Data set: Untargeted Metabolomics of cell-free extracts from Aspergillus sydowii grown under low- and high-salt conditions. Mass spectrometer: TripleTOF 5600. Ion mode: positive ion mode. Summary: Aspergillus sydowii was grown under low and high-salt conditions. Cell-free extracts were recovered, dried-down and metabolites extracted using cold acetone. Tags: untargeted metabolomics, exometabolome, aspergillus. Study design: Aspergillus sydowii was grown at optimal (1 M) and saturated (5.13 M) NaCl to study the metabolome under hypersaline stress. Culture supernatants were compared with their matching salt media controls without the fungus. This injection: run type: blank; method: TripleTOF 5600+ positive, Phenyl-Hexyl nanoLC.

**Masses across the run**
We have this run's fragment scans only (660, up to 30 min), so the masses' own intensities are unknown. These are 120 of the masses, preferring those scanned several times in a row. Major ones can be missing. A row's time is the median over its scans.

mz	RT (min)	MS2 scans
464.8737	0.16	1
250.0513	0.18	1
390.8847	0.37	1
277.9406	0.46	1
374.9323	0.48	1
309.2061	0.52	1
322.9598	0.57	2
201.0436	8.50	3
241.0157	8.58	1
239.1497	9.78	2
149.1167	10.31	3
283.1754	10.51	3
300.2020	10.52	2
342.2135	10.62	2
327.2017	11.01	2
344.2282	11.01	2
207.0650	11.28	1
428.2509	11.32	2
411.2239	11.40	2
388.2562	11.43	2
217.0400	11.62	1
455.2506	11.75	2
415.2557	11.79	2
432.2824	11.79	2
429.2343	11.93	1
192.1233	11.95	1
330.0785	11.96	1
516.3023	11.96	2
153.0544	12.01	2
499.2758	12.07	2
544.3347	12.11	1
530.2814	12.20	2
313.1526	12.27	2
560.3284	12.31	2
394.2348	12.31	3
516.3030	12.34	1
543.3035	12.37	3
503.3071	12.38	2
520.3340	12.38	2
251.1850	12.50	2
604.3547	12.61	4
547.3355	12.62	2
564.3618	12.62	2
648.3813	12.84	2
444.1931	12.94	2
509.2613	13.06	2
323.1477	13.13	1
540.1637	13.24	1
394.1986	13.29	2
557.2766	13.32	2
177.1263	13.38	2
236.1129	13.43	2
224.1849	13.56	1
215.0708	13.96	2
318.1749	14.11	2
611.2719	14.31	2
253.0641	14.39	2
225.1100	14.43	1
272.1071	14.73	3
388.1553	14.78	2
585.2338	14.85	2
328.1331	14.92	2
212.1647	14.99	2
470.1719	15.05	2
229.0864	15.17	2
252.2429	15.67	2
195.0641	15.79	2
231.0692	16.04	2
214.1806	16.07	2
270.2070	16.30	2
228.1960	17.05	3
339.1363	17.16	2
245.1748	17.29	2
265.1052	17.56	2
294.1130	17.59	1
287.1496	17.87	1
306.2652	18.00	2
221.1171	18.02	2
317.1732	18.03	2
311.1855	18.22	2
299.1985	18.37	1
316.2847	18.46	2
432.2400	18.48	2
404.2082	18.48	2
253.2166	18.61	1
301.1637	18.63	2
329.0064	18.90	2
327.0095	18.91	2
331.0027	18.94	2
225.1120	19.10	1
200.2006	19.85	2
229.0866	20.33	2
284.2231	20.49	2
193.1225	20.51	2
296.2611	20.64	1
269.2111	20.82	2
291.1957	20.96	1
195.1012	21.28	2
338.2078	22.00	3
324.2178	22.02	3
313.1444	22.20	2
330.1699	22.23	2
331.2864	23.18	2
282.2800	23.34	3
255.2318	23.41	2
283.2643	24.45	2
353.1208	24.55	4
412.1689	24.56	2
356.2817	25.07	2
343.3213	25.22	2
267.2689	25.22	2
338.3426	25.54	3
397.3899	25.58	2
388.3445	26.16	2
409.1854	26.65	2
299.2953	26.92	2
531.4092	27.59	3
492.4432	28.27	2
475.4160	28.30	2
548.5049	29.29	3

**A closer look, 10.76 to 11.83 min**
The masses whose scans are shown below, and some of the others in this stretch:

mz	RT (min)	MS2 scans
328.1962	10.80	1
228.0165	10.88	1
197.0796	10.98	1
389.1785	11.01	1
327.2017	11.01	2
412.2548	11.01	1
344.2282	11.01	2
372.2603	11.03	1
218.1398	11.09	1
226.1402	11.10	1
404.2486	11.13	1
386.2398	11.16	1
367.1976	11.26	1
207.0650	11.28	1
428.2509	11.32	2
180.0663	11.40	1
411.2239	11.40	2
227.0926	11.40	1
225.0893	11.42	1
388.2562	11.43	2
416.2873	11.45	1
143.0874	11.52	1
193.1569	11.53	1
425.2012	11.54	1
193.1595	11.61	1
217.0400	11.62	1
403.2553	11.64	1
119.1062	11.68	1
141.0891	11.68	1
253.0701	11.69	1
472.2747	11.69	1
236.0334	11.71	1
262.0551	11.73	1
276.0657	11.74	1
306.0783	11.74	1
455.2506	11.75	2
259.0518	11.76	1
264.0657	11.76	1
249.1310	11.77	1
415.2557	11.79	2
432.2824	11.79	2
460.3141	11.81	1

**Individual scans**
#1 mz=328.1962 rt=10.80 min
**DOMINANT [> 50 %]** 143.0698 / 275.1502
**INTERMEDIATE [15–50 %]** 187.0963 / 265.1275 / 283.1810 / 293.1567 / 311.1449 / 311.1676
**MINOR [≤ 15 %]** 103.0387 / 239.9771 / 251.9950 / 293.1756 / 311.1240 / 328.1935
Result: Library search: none. Tentative formulas, best first: C13H30NO8+ 0.51; C17H30NO3S+ 0.16. If right, neutral C13H26O8, [M+NH4]+. Under C13H30NO8+: assigned product ions: 275.1502 C13H23O6+, 265.1275 C11H21O7+, 143.0698 C7H11O3+, 103.0387 C4H7O3+.

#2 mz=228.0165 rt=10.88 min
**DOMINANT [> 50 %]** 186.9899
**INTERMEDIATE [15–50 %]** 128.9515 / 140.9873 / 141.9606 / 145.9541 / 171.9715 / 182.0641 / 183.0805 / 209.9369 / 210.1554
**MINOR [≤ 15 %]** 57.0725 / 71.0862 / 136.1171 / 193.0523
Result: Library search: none. No formula scored well.

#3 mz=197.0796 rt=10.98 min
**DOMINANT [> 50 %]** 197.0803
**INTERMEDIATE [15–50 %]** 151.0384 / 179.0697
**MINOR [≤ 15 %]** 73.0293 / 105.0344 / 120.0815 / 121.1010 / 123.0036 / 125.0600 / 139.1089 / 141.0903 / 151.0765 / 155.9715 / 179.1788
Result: [M+H]+ of C10H12O4; best candidate, uncertain: beta-Hydroxypropiovanillone, COc1cc(C(=O)CCO)ccc1O. Likely class: Organooxygen compounds.
Chance of each structure for C10H12O4 [M+H]+: 0.55 beta-Hydroxypropiovanillone, COc1cc(C(=O)CCO)ccc1O; 0.03 3-hydroxy-1-(3-hydroxy-4-methoxyphenyl)propan-1-one, COc1ccc(C(=O)CCO)cc1O; 0.42 none of these
Fragment ions: m/z 73.0293 C3H5O2+; m/z 105.0344 C7H5O+ loss of C3H8O3; m/z 125.0600 C7H9O2+ loss of C3H4O2; m/z 151.0384 C8H7O3+ loss of C2H6O; m/z 151.0765 C9H11O2+ loss of CH2O2; m/z 179.0697 C10H11O3+ loss of H2O; m/z 197.0803 C10H13O4+ precursor

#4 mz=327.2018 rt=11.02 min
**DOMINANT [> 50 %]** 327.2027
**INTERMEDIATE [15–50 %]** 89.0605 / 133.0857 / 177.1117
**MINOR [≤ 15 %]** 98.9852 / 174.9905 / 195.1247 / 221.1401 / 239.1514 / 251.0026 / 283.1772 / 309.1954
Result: Ion formula C14H31O8+; adduct and structure open. Likely class: Organooxygen compounds.
Fragment ions: m/z 89.0605 C4H9O2+; m/z 133.0857 C6H13O3+; m/z 177.1117 C8H17O4+; m/z 221.1401 C10H21O5+; m/z 239.1514 C10H23O6+ loss of C4H8O2; m/z 283.1772 C12H27O7+ loss of C2H4O; m/z 327.2027 C14H31O8+ precursor

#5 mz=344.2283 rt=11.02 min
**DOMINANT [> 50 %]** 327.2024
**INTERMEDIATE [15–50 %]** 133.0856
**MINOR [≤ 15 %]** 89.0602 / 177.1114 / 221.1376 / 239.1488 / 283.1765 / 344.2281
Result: heptaethylene glycol, OCCOCCOCCOCCOCCOCCOCCO; C14H30O8, [M+NH4]+. No standard was run. Likely class: Organooxygen compounds.
Chance of each structure for C14H30O8 [M+NH4]+: 0.97 heptaethylene glycol, OCCOCCOCCOCCOCCOCCOCCO; 0.03 none of these
Fragment ions: m/z 89.0602 C4H9O2+ (*CCOCCO); m/z 133.0856 C6H13O3+ (*CCOCCOCCO); m/z 283.1765 C12H27O7+ (*OCCOCCOCCOCCOCCOCCO); m/z 327.2024 C14H31O8+ loss of NH3; m/z 344.2281 C14H34NO8+ precursor

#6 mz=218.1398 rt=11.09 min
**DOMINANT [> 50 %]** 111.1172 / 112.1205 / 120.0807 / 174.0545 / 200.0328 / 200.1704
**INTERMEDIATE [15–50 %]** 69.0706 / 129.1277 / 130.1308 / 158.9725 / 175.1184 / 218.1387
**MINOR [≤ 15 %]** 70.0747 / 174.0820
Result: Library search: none. No formula scored well. Low-mass fragments fit 111.1172 C8H15+, 69.0706 C5H9+.

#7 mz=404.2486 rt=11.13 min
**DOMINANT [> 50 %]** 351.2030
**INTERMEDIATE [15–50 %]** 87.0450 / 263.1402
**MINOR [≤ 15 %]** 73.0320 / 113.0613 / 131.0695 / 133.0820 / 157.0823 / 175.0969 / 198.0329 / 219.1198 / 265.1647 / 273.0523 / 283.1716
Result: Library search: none. No formula scored well. Low-mass fragments fit 113.0613 C6H9O2+, 87.0450 C4H7O2+.

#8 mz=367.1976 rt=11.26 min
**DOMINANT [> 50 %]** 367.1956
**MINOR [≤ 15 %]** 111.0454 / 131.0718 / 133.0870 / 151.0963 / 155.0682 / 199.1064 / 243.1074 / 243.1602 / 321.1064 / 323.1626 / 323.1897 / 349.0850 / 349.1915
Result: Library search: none. No formula scored well.

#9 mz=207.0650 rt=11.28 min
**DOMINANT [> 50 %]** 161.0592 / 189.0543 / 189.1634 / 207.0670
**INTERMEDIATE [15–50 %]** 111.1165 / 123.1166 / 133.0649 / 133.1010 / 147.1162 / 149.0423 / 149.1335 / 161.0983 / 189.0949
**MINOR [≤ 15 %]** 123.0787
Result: Ion formula probably C11H11O4+.

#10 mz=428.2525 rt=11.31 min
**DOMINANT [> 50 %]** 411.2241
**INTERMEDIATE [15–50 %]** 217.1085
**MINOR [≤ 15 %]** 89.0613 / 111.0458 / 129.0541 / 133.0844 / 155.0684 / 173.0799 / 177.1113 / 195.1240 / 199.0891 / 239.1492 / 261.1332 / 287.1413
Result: Ion C18H38NO10+, likely [M+NH4]+ of C18H34O10; structure open.
Chance of each structure for C18H34O10 [M+NH4]+: 0.07 OCCOCCOCCOCCOCCOC1COC2C(OCCO)COC12 (in silico); 0.05 OCCOCCOCCOCCOCCOCCOC1COC2C(O)COC12 (in silico); 0.88 none of these
Fragment ions: m/z 89.0613 C4H9O2+; m/z 217.1085 C10H17O5+; m/z 411.2241 C18H35O10+ loss of NH3

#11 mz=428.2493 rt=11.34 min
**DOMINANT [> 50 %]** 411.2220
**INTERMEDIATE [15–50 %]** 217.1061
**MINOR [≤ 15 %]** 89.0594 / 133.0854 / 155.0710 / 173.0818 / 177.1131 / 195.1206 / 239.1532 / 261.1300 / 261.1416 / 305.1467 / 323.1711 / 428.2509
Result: Ion C18H38NO10+, likely [M+NH4]+ of C18H34O10; structure open.
Chance of each structure for C18H34O10 [M+NH4]+: 0.07 OCCOCCOCCOCCOCCOC1COC2C(OCCO)COC12 (in silico); 0.05 OCCOCCOCCOCCOCCOCCOC1COC2C(O)COC12 (in silico); 0.88 none of these
Fragment ions: m/z 89.0594 C4H9O2+; m/z 133.0854 C6H13O3+; m/z 155.0710 C8H11O3+; m/z 173.0818 C8H13O4+; m/z 177.1131 C8H17O4+; m/z 323.1711 C14H27O8+; m/z 411.2220 C18H35O10+ loss of NH3; m/z 428.2509 C18H38NO10+ precursor

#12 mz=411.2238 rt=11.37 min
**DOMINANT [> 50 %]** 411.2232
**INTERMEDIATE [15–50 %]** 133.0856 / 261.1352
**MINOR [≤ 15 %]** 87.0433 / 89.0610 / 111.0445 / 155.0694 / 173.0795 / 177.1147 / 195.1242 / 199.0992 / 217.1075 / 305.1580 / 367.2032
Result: Appears at about the same time as scan 10, and the two masses fit one molecule, C18H34O10, as [M+NH4]+ there and [M+H]+ here. So this ion is probably C18H35O10+.
Fragment ions: m/z 87.0433 C4H7O2+; m/z 89.0610 C4H9O2+; m/z 111.0445 C6H7O2+; m/z 133.0856 C6H13O3+; m/z 195.1242 C8H19O5+; m/z 199.0992 C10H15O4+; m/z 217.1075 C10H17O5+; m/z 261.1352 C12H21O6+; m/z 411.2232 C18H35O10+ precursor

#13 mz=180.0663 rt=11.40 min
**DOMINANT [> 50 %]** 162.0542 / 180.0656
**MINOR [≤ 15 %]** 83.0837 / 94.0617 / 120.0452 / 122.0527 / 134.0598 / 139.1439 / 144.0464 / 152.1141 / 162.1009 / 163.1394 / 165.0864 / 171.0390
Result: Ion formula probably C9H10NO3+. This scan alone may not settle the call.

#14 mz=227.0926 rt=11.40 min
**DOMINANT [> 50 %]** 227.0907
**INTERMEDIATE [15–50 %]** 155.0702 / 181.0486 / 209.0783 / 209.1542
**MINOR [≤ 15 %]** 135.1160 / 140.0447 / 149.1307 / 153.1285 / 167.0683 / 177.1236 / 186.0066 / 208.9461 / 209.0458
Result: Ion C11H15O5+, likely [M+H]+ of C11H14O5; structure open.

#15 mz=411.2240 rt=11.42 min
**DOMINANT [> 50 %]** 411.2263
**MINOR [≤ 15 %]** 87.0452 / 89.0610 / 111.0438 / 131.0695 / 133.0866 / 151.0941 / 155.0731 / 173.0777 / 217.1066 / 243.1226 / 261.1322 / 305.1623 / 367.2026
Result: Appears at about the same time as scan 10, and the two masses fit one molecule, C18H34O10, as [M+NH4]+ there and [M+H]+ here. That would make the ion C18H35O10+.

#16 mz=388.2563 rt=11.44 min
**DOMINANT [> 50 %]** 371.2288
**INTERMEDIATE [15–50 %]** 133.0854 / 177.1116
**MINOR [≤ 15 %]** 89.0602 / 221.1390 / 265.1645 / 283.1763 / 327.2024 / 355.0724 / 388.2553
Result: Octaethylene glycol, OCCOCCOCCOCCOCCOCCOCCOCCO; C16H34O9, [M+NH4]+. No standard was run. Likely class: Organooxygen compounds.
Chance of each structure for C16H34O9 [M+NH4]+: 0.91 Octaethylene glycol, OCCOCCOCCOCCOCCOCCOCCOCCO; 0.09 none of these
Fragment ions: m/z 89.0602 C4H9O2+ (*CCOCCO); m/z 133.0854 C6H13O3+ (*CCOCCOCCO); m/z 177.1116 C8H17O4+ (*CCOCCOCCOCCO); m/z 327.2024 C14H31O8+ (*OCCOCCOCCOCCOCCOCCOCCO); m/z 371.2288 C16H35O9+ loss of NH3; m/z 388.2553 C16H38NO9+ precursor

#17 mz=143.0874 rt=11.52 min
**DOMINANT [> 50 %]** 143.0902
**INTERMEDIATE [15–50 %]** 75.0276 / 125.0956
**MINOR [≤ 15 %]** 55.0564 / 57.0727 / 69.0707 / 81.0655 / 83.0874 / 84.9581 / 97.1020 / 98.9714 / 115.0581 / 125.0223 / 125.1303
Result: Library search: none. No formula scored well.

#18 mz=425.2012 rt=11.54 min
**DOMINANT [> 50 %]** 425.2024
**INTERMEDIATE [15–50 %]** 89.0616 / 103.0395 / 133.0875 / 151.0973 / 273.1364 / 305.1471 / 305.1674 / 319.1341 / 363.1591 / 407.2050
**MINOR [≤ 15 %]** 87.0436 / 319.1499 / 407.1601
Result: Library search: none. No formula scored well. Low-mass fragments fit 103.0395 C4H7O3+, 87.0436 C4H7O2+.

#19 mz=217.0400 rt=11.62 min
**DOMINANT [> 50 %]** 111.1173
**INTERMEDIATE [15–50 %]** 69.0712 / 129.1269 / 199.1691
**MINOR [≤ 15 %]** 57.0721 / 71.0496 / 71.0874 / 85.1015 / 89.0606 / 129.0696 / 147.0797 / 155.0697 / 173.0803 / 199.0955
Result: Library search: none. No formula scored well. Low-mass fragments fit 89.0606 C4H9O2+, 69.0712 C5H9+.

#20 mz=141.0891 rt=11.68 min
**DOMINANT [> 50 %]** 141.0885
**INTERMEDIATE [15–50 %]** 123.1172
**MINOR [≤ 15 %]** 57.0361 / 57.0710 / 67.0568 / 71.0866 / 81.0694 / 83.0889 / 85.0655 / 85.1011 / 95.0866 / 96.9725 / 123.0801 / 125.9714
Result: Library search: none. No formula scored well. Low-mass fragments fit 85.1011 C6H13+, 71.0866 C5H11+, 57.0710 C4H9+.

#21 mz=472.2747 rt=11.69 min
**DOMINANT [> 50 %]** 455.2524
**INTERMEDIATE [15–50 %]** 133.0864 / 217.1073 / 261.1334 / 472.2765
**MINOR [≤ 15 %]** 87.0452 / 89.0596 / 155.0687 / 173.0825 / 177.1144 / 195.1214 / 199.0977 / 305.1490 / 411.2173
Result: Ion C20H42NO11+, likely [M+NH4]+ of C20H38O11; structure open.
Fragment ions: m/z 87.0452 C4H7O2+; m/z 89.0596 C4H9O2+; m/z 133.0864 C6H13O3+; m/z 173.0825 C8H13O4+; m/z 177.1144 C8H17O4+; m/z 199.0977 C10H15O4+; m/z 217.1073 C10H17O5+; m/z 455.2524 C20H39O11+ loss of NH3; m/z 472.2765 C20H42NO11+ precursor

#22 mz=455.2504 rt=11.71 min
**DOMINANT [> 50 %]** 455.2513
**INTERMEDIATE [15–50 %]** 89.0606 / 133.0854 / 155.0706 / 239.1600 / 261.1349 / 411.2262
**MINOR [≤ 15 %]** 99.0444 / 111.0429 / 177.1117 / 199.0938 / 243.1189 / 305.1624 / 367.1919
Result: Appears at about the same time as scan 21, and the two masses fit one molecule, C20H38O11, as [M+NH4]+ there and [M+H]+ here. The ion is then C20H39O11+.
Fragment ions: m/z 89.0606 C4H9O2+; m/z 99.0444 C5H7O2+; m/z 133.0854 C6H13O3+; m/z 155.0706 C8H11O3+; m/z 177.1117 C8H17O4+; m/z 243.1189 C19H15+; m/z 261.1349 C12H21O6+; m/z 305.1624 C14H25O7+; m/z 411.2262 C18H35O10+ loss of C2H4O; m/z 455.2513 C20H39O11+ precursor

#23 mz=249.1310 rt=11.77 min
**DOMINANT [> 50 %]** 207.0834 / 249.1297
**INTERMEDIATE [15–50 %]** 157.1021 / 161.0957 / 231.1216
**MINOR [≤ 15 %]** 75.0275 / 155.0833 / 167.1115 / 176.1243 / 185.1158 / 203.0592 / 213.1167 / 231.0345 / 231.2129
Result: Ion formula probably C15H21OS+.
Fragment ions: m/z 75.0275 C3H7S+; m/z 157.1021 C12H13+ loss of C3H8OS; m/z 161.0957 C11H13O+ loss of C4H8S; m/z 207.0834 C12H15OS+ loss of C3H6; m/z 231.1216 C15H19S+ loss of H2O; m/z 249.1297 C15H21OS+ precursor

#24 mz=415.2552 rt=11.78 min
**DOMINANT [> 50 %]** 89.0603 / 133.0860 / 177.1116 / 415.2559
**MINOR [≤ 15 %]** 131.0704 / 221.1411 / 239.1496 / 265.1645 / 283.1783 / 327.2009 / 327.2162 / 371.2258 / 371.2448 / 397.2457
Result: Neutral formula C18H38O10 ([M+H]+); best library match Nonaethylene glycol, SMILES OCCOCCOCCOCCOCCOCCOCCOCCOCCO. Compound class: Organic oxygen compounds / Organooxygen compounds.
Fragment ions: m/z 89.0603 C4H9O2+ (*CCOCCO); m/z 131.0704 C6H11O3+; m/z 133.0860 C6H13O3+ (*CCOCCOCCO); m/z 177.1116 C8H17O4+ (*CCOCCOCCOCCO); m/z 221.1411 C10H21O5+ (*CCOCCOCCOCCOCCO); m/z 239.1496 C10H23O6+ (*OCCOCCOCCOCCOCCO); m/z 265.1645 C12H25O6+ (*CCOCCOCCOCCOCCOCCO); m/z 283.1783 C12H27O7+ (*OCCOCCOCCOCCOCCOCCO); m/z 327.2009 C14H31O8+ (*OCCOCCOCCOCCOCCOCCOCCO); m/z 397.2457 C18H37O9+ loss of H2O; m/z 415.2559 C18H39O10+ precursor

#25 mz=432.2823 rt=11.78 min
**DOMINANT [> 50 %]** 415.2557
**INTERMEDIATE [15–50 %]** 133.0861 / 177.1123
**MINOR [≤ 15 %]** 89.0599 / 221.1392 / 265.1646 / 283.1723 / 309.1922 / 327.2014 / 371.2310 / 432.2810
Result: Appears at about the same time as scan 24, and together they fit one molecule, C18H38O10, as [M+H]+ there and [M+NH4]+ here. [M+NH4]+ of C18H38O10, probably Nonaethylene glycol, OCCOCCOCCOCCOCCOCCOCCOCCOCCO. Likely class: Organooxygen compounds.
Chance of each structure for C18H38O10 [M+NH4]+: 0.86 Nonaethylene glycol, OCCOCCOCCOCCOCCOCCOCCOCCOCCO; 0.14 none of these
Fragment ions: m/z 89.0599 C4H9O2+ (*CCOCCO); m/z 133.0861 C6H13O3+ (*CCOCCOCCO); m/z 177.1123 C8H17O4+ (*CCOCCOCCOCCO); m/z 221.1392 C10H21O5+ (*CCOCCOCCOCCOCCO); m/z 327.2014 C14H31O8+ (*OCCOCCOCCOCCOCCOCCOCCO); m/z 371.2310 C16H35O9+ (*OCCOCCOCCOCCOCCOCCOCCOCCO); m/z 415.2557 C18H39O10+ loss of NH3; m/z 432.2810 C18H42NO10+ precursor

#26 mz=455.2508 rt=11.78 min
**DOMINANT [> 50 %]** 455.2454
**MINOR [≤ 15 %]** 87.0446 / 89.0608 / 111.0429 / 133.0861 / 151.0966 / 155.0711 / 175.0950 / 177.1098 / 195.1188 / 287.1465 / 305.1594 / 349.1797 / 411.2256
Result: Appears at about the same time as scan 21, and the two masses fit one molecule, C20H38O11, as [M+NH4]+ there and [M+H]+ here. From this scan alone: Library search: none. No formula scored well. Low-mass fragments fit 89.0608 C4H9O2+, 87.0446 C4H7O2+. Possible markers: 89.0608 (polyethylene glycol unit).

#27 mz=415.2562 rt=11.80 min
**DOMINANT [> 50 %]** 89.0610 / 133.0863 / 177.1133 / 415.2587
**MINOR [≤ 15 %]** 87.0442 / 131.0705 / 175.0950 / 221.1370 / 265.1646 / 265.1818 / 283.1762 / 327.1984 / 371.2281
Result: [M+H]+ of Nonaethylene glycol (C18H38O10); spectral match. OCCOCCOCCOCCOCCOCCOCCOCCOCCO. (Organic oxygen compounds > Organooxygen compounds).
Fragment ions: m/z 87.0442 C4H7O2+; m/z 89.0610 C4H9O2+ (*CCOCCO); m/z 131.0705 C6H11O3+; m/z 133.0863 C6H13O3+ (*CCOCCOCCO); m/z 177.1133 C8H17O4+ (*CCOCCOCCOCCO); m/z 265.1646 C12H25O6+ (*CCOCCOCCOCCOCCOCCO); m/z 283.1762 C12H27O7+ (*OCCOCCOCCOCCOCCOCCO); m/z 371.2281 C16H35O9+ loss of C2H4O; m/z 415.2587 C18H39O10+ precursor

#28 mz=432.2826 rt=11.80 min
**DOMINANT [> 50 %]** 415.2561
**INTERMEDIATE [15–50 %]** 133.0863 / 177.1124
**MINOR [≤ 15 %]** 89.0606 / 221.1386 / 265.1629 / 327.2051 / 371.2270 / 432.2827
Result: Comes out with scan 24, and together they fit one molecule, C18H38O10, as [M+H]+ there and [M+NH4]+ here. [M+NH4]+ of C18H38O10, probably Nonaethylene glycol, OCCOCCOCCOCCOCCOCCOCCOCCOCCO. Likely class: Organooxygen compounds.
Chance of each structure for C18H38O10 [M+NH4]+: 0.86 Nonaethylene glycol, OCCOCCOCCOCCOCCOCCOCCOCCOCCO; 0.14 none of these
Fragment ions: m/z 89.0606 C4H9O2+ (*CCOCCO); m/z 133.0863 C6H13O3+ (*CCOCCOCCO); m/z 177.1124 C8H17O4+ (*CCOCCOCCOCCO); m/z 221.1386 C10H21O5+ (*CCOCCOCCOCCOCCO); m/z 327.2051 C14H31O8+ (*OCCOCCOCCOCCOCCOCCOCCO); m/z 371.2270 C16H35O9+ (*OCCOCCOCCOCCOCCOCCOCCOCCO); m/z 415.2561 C18H39O10+ loss of NH3; m/z 432.2827 C18H42NO10+ precursor

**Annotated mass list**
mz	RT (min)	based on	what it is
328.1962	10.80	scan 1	not assigned
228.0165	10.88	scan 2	not assigned
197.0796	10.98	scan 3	tentatively beta-Hydroxypropiovanillone, C10H12O4 [M+H]+
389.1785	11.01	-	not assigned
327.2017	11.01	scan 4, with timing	probably [M+H]+ of the molecule that gives 344.2282 (heptaethylene glycol), usually a lab contaminant
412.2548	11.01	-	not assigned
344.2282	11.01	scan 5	heptaethylene glycol, C14H30O8 [M+NH4]+, usually a lab contaminant
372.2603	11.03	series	likely an ethoxylated polymer, one of a series 44.026 Da apart in neutral mass
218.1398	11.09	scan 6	not assigned
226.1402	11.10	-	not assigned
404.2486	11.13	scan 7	not assigned
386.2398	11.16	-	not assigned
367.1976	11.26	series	likely an ethoxylated polymer, one of a series 44.026 Da apart in neutral mass
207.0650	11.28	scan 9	tentatively C11H11O4+
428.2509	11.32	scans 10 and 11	probably C18H34O10 [M+NH4]+, in a PEG-type series, so probably a contaminant
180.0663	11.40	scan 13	tentatively C9H10NO3+
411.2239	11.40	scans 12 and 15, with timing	probably [M+H]+ of the molecule that gives 428.2509 (C18H34O10), in a PEG-type series, so probably a contaminant
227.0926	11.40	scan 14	probably C11H14O5 [M+H]+
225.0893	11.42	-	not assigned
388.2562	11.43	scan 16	Octaethylene glycol, C16H34O9 [M+NH4]+, usually a lab contaminant
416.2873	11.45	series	likely an ethoxylated polymer, one of a series 44.026 Da apart in neutral mass
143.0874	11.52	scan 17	not assigned
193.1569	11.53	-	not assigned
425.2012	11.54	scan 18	not assigned
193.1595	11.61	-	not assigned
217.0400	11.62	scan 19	not assigned
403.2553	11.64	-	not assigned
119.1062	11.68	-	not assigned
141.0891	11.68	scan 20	not assigned
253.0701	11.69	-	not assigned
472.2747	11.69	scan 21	probably C20H38O11 [M+NH4]+, in a PEG-type series, so probably a contaminant
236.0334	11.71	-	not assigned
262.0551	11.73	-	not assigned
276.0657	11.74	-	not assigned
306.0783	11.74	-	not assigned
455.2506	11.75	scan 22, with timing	probably [M+H]+ of the molecule that gives 472.2747 (C20H38O11), in a PEG-type series, so probably a contaminant
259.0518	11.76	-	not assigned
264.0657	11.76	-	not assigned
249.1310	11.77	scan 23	tentatively C15H21OS+
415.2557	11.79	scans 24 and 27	putatively Nonaethylene glycol, C18H38O10 [M+H]+, usually a lab contaminant
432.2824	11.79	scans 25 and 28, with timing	probably [M+NH4]+ of the molecule that gives 415.2557 (putatively Nonaethylene glycol), usually a lab contaminant
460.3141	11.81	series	likely an ethoxylated polymer, one of a series 44.026 Da apart in neutral mass

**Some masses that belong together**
- At 11.01 min, 2 masses probably come from one molecule, heptaethylene glycol (C14H30O8), usually a lab contaminant: 344.2282 [M+NH4]+ and 327.2017 [M+H]+.
- At 11.32 min, 2 masses probably come from one molecule, C18H34O10, in a PEG-type series, so probably a contaminant: 428.2509 [M+NH4]+ and 411.2239 [M+H]+.
- At 11.69 min, 2 masses probably come from one molecule, C20H38O11, in a PEG-type series, so probably a contaminant: 472.2747 [M+NH4]+ and 455.2506 [M+H]+.
- At 11.79 min, 2 masses probably come from one molecule, putatively Nonaethylene glycol (C18H38O10), usually a lab contaminant: 415.2557 [M+H]+ and 432.2824 [M+NH4]+.